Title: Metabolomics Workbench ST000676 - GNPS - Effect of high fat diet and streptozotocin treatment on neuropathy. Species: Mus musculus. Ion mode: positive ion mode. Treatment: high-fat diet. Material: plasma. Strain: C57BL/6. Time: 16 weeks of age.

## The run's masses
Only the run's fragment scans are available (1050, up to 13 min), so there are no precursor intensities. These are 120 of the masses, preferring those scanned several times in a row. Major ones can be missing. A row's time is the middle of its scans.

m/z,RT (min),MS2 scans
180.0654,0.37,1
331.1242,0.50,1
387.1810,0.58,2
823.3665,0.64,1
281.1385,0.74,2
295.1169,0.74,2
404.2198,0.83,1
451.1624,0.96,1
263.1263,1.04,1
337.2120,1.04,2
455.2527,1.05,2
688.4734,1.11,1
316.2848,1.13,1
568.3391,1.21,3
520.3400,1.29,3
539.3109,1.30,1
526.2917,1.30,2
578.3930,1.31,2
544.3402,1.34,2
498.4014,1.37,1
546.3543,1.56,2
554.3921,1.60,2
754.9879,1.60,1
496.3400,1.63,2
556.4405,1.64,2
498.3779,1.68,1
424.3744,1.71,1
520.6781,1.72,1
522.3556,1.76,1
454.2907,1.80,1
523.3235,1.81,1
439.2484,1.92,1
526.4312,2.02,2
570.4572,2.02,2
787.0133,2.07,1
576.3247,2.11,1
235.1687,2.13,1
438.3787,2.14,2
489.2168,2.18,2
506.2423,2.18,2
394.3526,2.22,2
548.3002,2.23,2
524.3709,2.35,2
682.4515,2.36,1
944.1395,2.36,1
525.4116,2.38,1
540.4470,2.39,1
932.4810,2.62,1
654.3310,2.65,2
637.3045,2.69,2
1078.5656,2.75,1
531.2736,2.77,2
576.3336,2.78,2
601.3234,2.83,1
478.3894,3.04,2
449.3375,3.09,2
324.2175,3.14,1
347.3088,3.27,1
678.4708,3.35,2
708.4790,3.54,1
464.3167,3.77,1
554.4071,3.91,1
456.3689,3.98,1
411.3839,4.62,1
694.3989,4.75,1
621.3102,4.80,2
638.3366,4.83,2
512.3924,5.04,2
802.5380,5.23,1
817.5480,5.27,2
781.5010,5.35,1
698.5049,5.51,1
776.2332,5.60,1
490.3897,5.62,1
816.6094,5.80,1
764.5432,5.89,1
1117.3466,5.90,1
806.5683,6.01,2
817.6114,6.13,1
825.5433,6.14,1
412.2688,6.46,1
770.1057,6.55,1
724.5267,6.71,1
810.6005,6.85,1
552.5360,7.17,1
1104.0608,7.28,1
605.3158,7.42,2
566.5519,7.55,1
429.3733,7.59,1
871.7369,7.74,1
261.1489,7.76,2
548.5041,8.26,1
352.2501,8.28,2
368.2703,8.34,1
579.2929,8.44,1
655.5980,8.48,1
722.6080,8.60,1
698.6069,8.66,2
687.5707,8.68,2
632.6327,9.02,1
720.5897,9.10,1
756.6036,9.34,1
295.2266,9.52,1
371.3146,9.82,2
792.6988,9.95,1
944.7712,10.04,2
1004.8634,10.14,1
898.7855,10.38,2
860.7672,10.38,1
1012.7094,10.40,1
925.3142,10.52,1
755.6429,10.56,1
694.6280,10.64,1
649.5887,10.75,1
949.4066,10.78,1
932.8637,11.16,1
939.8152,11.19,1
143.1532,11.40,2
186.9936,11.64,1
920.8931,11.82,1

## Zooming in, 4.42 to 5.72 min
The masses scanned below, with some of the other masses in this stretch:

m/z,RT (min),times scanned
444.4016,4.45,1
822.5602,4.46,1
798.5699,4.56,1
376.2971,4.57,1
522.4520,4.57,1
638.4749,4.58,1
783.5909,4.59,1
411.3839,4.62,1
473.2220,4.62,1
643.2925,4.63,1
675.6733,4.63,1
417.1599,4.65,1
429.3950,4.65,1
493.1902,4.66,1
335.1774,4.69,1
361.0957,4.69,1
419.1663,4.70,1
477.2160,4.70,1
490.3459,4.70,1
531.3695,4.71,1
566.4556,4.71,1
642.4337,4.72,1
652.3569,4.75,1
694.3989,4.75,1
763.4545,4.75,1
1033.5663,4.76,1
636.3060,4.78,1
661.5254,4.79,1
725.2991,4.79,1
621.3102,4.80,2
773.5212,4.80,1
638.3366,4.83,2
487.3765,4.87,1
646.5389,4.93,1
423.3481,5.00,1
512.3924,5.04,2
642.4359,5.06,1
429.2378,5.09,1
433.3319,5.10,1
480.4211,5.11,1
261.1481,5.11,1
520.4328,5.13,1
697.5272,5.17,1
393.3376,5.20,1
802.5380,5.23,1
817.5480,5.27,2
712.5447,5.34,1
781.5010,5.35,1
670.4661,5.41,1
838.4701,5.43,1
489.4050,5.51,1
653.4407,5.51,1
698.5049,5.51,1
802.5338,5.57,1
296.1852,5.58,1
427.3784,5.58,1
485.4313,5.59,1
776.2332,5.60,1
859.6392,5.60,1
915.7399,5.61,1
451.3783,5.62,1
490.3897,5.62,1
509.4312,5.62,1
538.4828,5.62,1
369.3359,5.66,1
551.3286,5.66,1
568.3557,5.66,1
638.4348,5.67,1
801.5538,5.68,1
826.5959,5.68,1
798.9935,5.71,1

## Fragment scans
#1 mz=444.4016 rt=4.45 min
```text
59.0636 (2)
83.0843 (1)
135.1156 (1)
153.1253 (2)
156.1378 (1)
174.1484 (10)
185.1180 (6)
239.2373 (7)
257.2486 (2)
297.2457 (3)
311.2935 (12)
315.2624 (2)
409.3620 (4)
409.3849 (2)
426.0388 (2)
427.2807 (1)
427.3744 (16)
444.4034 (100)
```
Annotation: Ion formula probably C26H54NO4+. Confidence 0.72. Likely class: Fatty Acyls. This scan alone may not settle the call.
Annotated peaks:
  83.0843 C6H11+
  135.1156 C10H15+
  156.1378 C9H18NO+
  174.1484 C9H20NO2+
  185.1180 C10H17O3+
  239.2373 C16H31O+
  257.2486 C16H33O2+
  311.2935 C20H39O2+
  444.4034 C26H54NO4+ precursor

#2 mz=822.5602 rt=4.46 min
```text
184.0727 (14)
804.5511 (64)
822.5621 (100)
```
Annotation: Likely formula C46H80NO9P ([M+H]+, ion C46H81NO9P+). Confidence 0.87. Likely class: Glycerophospholipids. This scan alone may not settle the call.
Annotated peaks:
  184.0727 C5H15NO4P+
  804.5511 C46H79NO8P+
  822.5621 C46H81NO9P+ precursor

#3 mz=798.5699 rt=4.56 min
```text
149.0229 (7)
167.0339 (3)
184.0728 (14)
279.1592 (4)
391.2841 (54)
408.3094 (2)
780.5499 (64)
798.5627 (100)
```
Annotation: Likely formula C44H80NO9P ([M+H]+, ion C44H81NO9P+). Confidence 0.75. Likely class: Glycerophospholipids. This scan alone may not settle the call.
Annotated peaks:
  149.0229 C8H5O3+
  184.0728 C5H15NO4P+
  279.1592 C16H23O4+
  391.2841 C24H39O4+
  780.5499 C44H79NO8P+
  798.5627 C44H81NO9P+ precursor

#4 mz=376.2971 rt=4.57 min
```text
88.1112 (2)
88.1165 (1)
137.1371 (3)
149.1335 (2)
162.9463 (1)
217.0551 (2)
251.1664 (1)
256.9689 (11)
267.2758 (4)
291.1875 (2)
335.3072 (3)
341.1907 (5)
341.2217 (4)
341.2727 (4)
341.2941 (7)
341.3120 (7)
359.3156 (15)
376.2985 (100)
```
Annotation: Fragments with one fitting formula: 149.1335 C11H17+, 88.1112 C5H14N+. Formula: undetermined. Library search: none.

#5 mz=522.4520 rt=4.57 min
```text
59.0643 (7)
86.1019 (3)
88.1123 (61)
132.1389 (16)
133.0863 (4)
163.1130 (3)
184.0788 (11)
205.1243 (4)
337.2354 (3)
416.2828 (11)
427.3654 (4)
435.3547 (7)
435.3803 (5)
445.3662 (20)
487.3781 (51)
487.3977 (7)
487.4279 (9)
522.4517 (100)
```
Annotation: Fragments with one fitting formula: 132.1389 C7H18NO+, 88.1123 C5H14N+. Formula: undetermined. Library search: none.

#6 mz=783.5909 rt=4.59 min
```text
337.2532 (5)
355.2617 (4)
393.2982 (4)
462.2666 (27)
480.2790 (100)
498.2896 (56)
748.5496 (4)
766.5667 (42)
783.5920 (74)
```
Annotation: Likely formula C44H79NO7S ([M+NH4]+, ion C44H83N2O7S+). Confidence 0.81.
Annotated peaks:
  498.2896 C26H44NO6S+
  766.5667 C44H80NO7S+
  783.5920 C44H83N2O7S+ precursor
Ranked candidates for C44H79NO7S [M+NH4]+:
  CCCCCCCCC=CCCCCCCCCOC1CCC2(C)C(C1)CC(O)C1C2CC(O)C2(C)C(C(C)CCC(=O)NCCS(=O)(=O)O)CCC12 (in silico), p=18%
  something else, p=82%

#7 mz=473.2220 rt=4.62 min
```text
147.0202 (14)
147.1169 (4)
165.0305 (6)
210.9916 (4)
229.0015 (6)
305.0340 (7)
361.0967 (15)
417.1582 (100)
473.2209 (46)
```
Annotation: Mass differences fit C4H8 to 417.1582. Candidate ion formulas, none certain: C23H39O6P2+ 0.21. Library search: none.

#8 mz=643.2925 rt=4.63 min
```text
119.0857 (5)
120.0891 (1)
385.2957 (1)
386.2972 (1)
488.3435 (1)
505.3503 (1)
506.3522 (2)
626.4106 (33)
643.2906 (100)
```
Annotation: Ion formula C33H50NaO7P2+; adduct and structure open. Another ion of the same compound would help confirm this.

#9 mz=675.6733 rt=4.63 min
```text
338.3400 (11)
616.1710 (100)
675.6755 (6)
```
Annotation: Ion formula probably C44H87N2O2+. This scan alone may not settle the call. Much of the strong signal is not assigned to this ion.

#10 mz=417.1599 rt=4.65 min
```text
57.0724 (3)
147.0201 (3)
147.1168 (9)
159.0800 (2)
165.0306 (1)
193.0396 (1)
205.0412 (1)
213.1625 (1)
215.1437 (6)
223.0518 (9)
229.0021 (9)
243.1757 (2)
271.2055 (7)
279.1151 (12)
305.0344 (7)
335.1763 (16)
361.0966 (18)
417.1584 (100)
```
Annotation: Likely formula C19H30O6P2 ([M+H]+, ion C19H31O6P2+). Confidence 0.87.
Annotated peaks:
  147.0201 C5H8O3P+
  147.1168 C11H15+
  159.0800 C11H11O+
  193.0396 C3H15O5P2+
  213.1625 C16H21+
  215.1437 C15H19O+
  223.0518 C11H12O3P+
  229.0021 C5H11O6P2+
  243.1757 C17H23O+
  279.1151 C15H20O3P+
  305.0344 C11H15O6P2+
  335.1763 C19H28O3P+
  361.0966 C15H23O6P2+
  417.1584 C19H31O6P2+ precursor
Ranked candidates for C19H30O6P2 [M+H]+:
  CC(C)(C)c1ccc(OP2OCC3(COP(O)OC3)CO2)c(C(C)(C)C)c1, p=49%
  something else, p=51%

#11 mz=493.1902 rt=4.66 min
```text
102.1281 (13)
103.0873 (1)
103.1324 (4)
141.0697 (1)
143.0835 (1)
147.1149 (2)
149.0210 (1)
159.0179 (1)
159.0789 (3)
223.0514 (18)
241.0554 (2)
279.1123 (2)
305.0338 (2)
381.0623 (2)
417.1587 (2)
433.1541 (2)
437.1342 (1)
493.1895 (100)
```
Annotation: Fragments with one fitting formula: 141.0697 C11H9+, 103.0873 C4H11N2O+, 102.1281 C6H16N+. Formula: undetermined. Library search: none.

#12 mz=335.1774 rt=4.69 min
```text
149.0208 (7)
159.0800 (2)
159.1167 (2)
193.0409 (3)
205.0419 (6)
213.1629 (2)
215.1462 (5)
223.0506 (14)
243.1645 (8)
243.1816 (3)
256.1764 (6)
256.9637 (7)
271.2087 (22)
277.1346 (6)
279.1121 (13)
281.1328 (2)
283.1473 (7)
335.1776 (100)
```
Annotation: Fragments with one fitting formula: 159.1167 C12H15+. Formula: undetermined. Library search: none.

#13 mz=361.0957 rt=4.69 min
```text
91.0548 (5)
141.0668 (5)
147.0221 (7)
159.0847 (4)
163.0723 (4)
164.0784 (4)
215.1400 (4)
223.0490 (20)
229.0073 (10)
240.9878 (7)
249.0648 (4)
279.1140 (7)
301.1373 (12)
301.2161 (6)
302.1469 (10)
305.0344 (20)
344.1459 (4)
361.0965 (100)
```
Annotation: Mass differences fit C4H8 to 305.0344. Fragments with one fitting formula: 91.0548 C7H7+. Commonly read as 91.0548 (benzyl or tropylium), though other structures fit. Formula: undetermined. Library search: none.

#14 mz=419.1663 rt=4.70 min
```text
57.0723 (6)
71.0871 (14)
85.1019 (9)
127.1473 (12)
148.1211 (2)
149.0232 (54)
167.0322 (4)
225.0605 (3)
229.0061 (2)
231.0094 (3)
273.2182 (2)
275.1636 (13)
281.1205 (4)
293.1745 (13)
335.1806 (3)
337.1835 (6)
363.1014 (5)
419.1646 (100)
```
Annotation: Ion formula probably C19H31O6P2+. What was isolated is the M+2 isotope of that ion. Confidence 0.61.

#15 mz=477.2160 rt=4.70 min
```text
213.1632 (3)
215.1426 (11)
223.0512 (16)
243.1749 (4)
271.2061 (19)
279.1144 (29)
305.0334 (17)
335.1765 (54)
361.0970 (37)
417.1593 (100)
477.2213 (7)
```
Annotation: Candidate ion formulas, none certain: C31H29N2O3+ 0.10. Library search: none.

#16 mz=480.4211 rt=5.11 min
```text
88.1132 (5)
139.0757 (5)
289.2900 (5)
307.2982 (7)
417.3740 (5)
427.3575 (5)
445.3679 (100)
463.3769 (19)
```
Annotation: Candidate ion formulas, none certain: C33H54NO+ 0.62. If right, neutral C33H53NO, [M+H]+. If C33H54NO+: fragment formulas: 307.2982 C21H39O+, 289.2900 C21H37+, 88.1132 C5H14N+. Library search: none.

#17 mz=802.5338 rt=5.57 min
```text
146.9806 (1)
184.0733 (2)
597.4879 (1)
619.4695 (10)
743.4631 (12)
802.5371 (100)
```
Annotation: Likely the lipid PC 36:5 (C44H78NO8P, [M+Na]+). Confidence 0.86.
Annotated peaks:
  146.9806 C2H5NaO4P+
  743.4631 C41H69NaO8P+
  802.5371 C44H78NNaO8P+ precursor

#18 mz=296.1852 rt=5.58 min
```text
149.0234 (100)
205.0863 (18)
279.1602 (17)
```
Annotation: Tentatively Dibutyl phthalate, CCCCOC(=O)c1ccccc1C(=O)OCCCC or a related isomer (C16H22O4, [M+NH4]+). Confidence 0.53. Likely class: Benzene and substituted derivatives.
Annotated peaks:
  149.0234 C8H5O3+
  279.1602 C16H23O4+

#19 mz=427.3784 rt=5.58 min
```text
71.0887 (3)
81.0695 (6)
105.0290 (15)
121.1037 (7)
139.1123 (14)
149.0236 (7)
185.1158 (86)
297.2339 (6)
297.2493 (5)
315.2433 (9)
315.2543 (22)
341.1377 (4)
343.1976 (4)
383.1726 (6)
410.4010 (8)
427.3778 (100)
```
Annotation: Ion formula C26H51O4+; adduct and structure open. This scan alone may not settle the call.

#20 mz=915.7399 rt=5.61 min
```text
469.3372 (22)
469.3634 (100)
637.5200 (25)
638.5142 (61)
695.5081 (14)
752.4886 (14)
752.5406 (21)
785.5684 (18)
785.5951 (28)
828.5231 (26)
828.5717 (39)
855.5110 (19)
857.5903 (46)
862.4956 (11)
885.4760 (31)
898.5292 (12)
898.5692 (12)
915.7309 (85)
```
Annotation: Ion formula probably C58H100NaO6+. This scan alone may not settle the call.

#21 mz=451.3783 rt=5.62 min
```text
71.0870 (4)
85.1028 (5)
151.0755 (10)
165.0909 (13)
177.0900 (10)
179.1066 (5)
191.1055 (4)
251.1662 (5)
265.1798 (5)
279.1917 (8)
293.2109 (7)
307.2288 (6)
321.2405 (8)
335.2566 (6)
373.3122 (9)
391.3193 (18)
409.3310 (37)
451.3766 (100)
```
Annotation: Mass differences fit C3H6 to 409.3310. Candidate ion formulas, none certain: C28H51O4+ 0.79. If C28H51O4+: fragments: 409.3310 C25H45O4+, 391.3193 C25H43O3+, 373.3122 C25H41O2+, 335.2566 C21H35O3+, 321.2405 C20H33O3+, 307.2288 C19H31O3+, 293.2109 C18H29O3+, 265.1798 C16H25O3+, 251.1662 C15H23O3+, 191.1055 C12H15O2+, 179.1066 C11H15O2+, 177.0900 C11H13O2+, 165.0909 C10H13O2+, 151.0755 C9H11O2+. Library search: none.

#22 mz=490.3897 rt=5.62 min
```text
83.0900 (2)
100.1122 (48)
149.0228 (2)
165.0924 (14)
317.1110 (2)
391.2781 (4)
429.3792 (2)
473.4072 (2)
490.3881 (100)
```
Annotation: Likely formula C30H51NO4 ([M+H]+, ion C30H52NO4+). This scan alone may not settle the call. Confidence 0.74.
Annotated peaks:
  100.1122 C6H14N+
  490.3881 C30H52NO4+ precursor

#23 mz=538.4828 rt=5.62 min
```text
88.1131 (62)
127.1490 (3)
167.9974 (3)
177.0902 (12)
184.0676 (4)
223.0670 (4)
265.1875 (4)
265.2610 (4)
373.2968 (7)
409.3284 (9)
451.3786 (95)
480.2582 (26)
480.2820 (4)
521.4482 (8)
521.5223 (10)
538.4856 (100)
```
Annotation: Candidate ion formulas, none certain: C33H64NO4+ 0.75. If C33H64NO4+: fragments: 451.3786 C28H51O4+, 409.3284 C25H45O4+, 177.0902 C11H13O2+, 88.1131 C5H14N+. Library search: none.

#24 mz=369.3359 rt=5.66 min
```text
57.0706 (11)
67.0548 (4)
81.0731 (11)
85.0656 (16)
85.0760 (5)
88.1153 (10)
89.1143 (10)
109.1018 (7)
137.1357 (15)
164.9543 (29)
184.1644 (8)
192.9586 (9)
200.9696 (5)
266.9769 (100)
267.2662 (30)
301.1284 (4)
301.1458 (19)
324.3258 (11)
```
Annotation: Ion formula C23H45O3+; adduct and structure open. This scan alone may not settle the call.

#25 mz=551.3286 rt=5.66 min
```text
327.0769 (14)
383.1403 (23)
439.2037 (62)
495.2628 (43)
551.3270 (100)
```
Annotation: [M+H]+ of C34H47O4P; best candidate, uncertain: bis(2,4-ditert-butylphenyl) phenyl phosphate, CC(C)(C)c1ccc(OP(=O)(Oc2ccccc2)Oc2ccc(C(C)(C)C)cc2C(C)(C)C)c(C(C)(C)C)c1. Confidence 0.55. Likely class: Organic phosphoric acids and derivatives.
Annotated peaks:
  327.0769 C18H16O4P+
  383.1403 C22H24O4P+
  439.2037 C26H32O4P+
  495.2628 C30H40O4P+
  551.3270 C34H48O4P+ precursor
Ranked candidates for C34H47O4P [M+H]+:
  bis(2,4-ditert-butylphenyl) phenyl phosphate, CC(C)(C)c1ccc(OP(=O)(Oc2ccccc2)Oc2ccc(C(C)(C)C)cc2C(C)(C)C)c(C(C)(C)C)c1, p=55%
  something else, p=45%

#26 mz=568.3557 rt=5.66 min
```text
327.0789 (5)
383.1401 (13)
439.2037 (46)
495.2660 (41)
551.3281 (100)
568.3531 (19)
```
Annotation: Comes out with scan 25, and together they fit one molecule, C34H47O4P, as [M+H]+ there and [M+NH4]+ here. That would make the ion C34H51NO4P+.
Annotated peaks:
  327.0789 C18H16O4P+
  383.1401 C22H24O4P+
  439.2037 C26H32O4P+
  495.2660 C30H40O4P+
  551.3281 C34H48O4P+
  568.3531 C34H51NO4P+ precursor
Ranked candidates for C34H47O4P [M+NH4]+:
  bis(2,4-ditert-butylphenyl) phenyl phosphate, CC(C)(C)c1ccc(OP(=O)(Oc2ccccc2)Oc2ccc(C(C)(C)C)cc2C(C)(C)C)c(C(C)(C)C)c1, p=22%
  CC(C)(C)c1ccc(OP(=O)(Oc2ccc(C(C)(C)C)cc2)Oc2ccc(C(C)(C)C)cc2C(C)(C)C)cc1 (in silico), p=12%
  something else, p=66%

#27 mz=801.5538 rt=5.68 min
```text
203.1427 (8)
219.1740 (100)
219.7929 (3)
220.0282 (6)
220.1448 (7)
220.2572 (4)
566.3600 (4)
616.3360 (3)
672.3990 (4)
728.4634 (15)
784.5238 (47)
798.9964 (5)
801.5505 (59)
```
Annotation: [M+NH4]+ of C48H69N3O6; best candidate, uncertain: Irganox 3114, CC(C)(C)c1cc(Cn2c(=O)n(Cc3cc(C(C)(C)C)c(O)c(C(C)(C)C)c3)c(=O)n(Cc3cc(C(C)(C)C)c(O)c(C(C)(C)C)c3)c2=O)cc(C(C)(C)C)c1O. Confidence 0.66.
Annotated peaks:
  203.1427 C14H19O+
  219.1740 C15H23O+
  220.1448 C12H18N3O+
  672.3990 C40H54N3O6+
  728.4634 C44H62N3O6+
  784.5238 C48H70N3O6+
  801.5505 C48H73N4O6+ precursor
Ranked candidates for C48H69N3O6 [M+NH4]+:
  Irganox 3114, CC(C)(C)c1cc(Cn2c(=O)n(Cc3cc(C(C)(C)C)c(O)c(C(C)(C)C)c3)c(=O)n(Cc3cc(C(C)(C)C)c(O)c(C(C)(C)C)c3)c2=O)cc(C(C)(C)C)c1O, p=66%
  something else, p=34%

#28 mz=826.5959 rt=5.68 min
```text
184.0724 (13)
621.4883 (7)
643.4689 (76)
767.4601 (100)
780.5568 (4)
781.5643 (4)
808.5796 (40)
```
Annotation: Ion formula probably C46H85NO9P+. Another ion of the same compound would help confirm this. Confidence 0.69.
Annotated peaks:
  184.0724 C5H15NO4P+
  643.4689 C36H68O7P+
  808.5796 C46H83NO8P+

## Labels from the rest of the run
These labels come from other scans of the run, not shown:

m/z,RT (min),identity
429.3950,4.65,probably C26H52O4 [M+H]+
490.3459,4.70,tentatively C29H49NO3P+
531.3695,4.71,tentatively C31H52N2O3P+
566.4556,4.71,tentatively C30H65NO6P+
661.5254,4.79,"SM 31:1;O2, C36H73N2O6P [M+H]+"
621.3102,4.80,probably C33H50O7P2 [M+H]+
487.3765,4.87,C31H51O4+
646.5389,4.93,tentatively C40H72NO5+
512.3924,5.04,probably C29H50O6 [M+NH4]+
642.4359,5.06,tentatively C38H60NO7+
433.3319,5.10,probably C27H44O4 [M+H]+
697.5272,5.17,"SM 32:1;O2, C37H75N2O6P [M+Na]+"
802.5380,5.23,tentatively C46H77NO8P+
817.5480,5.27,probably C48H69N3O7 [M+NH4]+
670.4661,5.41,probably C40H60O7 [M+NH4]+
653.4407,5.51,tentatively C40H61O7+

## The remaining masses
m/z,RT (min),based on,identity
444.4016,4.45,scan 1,tentatively C26H54NO4+
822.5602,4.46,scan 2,probably C46H80NO9P [M+H]+
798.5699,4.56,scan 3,probably C44H80NO9P [M+H]+
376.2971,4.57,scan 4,unlabelled
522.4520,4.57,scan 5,unlabelled
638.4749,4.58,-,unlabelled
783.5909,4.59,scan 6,probably C44H79NO7S [M+NH4]+
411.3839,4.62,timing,probably [M+H-H2O]+ of the molecule that gives 429.3950 (C26H52O4)
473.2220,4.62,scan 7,unlabelled
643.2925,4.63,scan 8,probably C33H50NaO7P2+
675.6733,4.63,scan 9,tentatively C44H87N2O2+ (the spectrum may be mixed)
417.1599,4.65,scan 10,probably C19H30O6P2 [M+H]+
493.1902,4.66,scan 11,unlabelled
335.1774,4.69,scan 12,unlabelled
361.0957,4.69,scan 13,unlabelled
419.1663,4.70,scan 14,perhaps an isotope peak of C19H31O6P2+
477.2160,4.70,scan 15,unlabelled
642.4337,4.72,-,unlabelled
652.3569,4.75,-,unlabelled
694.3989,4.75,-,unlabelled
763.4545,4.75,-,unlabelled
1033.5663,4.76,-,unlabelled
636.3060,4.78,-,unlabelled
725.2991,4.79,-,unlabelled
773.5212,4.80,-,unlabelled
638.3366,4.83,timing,probably [M+NH4]+ of the molecule that gives 621.3102 (C33H50O7P2)
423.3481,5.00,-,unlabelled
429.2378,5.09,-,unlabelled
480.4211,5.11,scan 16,unlabelled
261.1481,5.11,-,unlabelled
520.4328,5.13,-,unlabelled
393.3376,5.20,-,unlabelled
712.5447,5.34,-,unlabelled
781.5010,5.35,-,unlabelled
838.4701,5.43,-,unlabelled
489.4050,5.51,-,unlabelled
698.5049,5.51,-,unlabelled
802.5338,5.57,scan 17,"likely PC 36:5, C44H78NO8P [M+Na]+"
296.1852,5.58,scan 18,"tentatively Dibutyl phthalate or an isomer, C16H22O4 [M+NH4]+, usually a lab contaminant"
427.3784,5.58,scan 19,probably C26H51O4+
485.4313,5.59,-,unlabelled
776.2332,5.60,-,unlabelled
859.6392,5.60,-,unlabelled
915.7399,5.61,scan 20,tentatively C58H100NaO6+
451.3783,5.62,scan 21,unlabelled
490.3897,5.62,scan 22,probably C30H51NO4 [M+H]+
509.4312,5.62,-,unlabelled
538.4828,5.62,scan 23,unlabelled
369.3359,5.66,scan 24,probably C23H45O3+
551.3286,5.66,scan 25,"tentatively bis(2,4-ditert-butylphenyl) phenyl phosphate, C34H47O4P [M+H]+, usually a lab contaminant"
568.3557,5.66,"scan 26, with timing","probably [M+NH4]+ of the molecule that gives 551.3286 (tentatively bis(2,4-ditert-butylphenyl) phenyl phosphate), usually a lab contaminant"
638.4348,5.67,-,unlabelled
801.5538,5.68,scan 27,"tentatively Irganox 3114, C48H69N3O6 [M+NH4]+, usually a lab contaminant"
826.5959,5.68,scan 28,tentatively C46H85NO9P+
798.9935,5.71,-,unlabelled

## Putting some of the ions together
- At 4.65 min, 2 masses probably come from one molecule, C26H52O4: 429.3950 [M+H]+ and 411.3839 [M+H-H2O]+.
- At 4.80 min, 2 masses probably come from one molecule, C33H50O7P2: 621.3102 [M+H]+ and 638.3366 [M+NH4]+.
- At 5.66 min, 2 masses probably come from one molecule, tentatively bis(2,4-ditert-butylphenyl) phenyl phosphate (C34H47O4P), usually a lab contaminant: 551.3286 [M+H]+ and 568.3557 [M+NH4]+.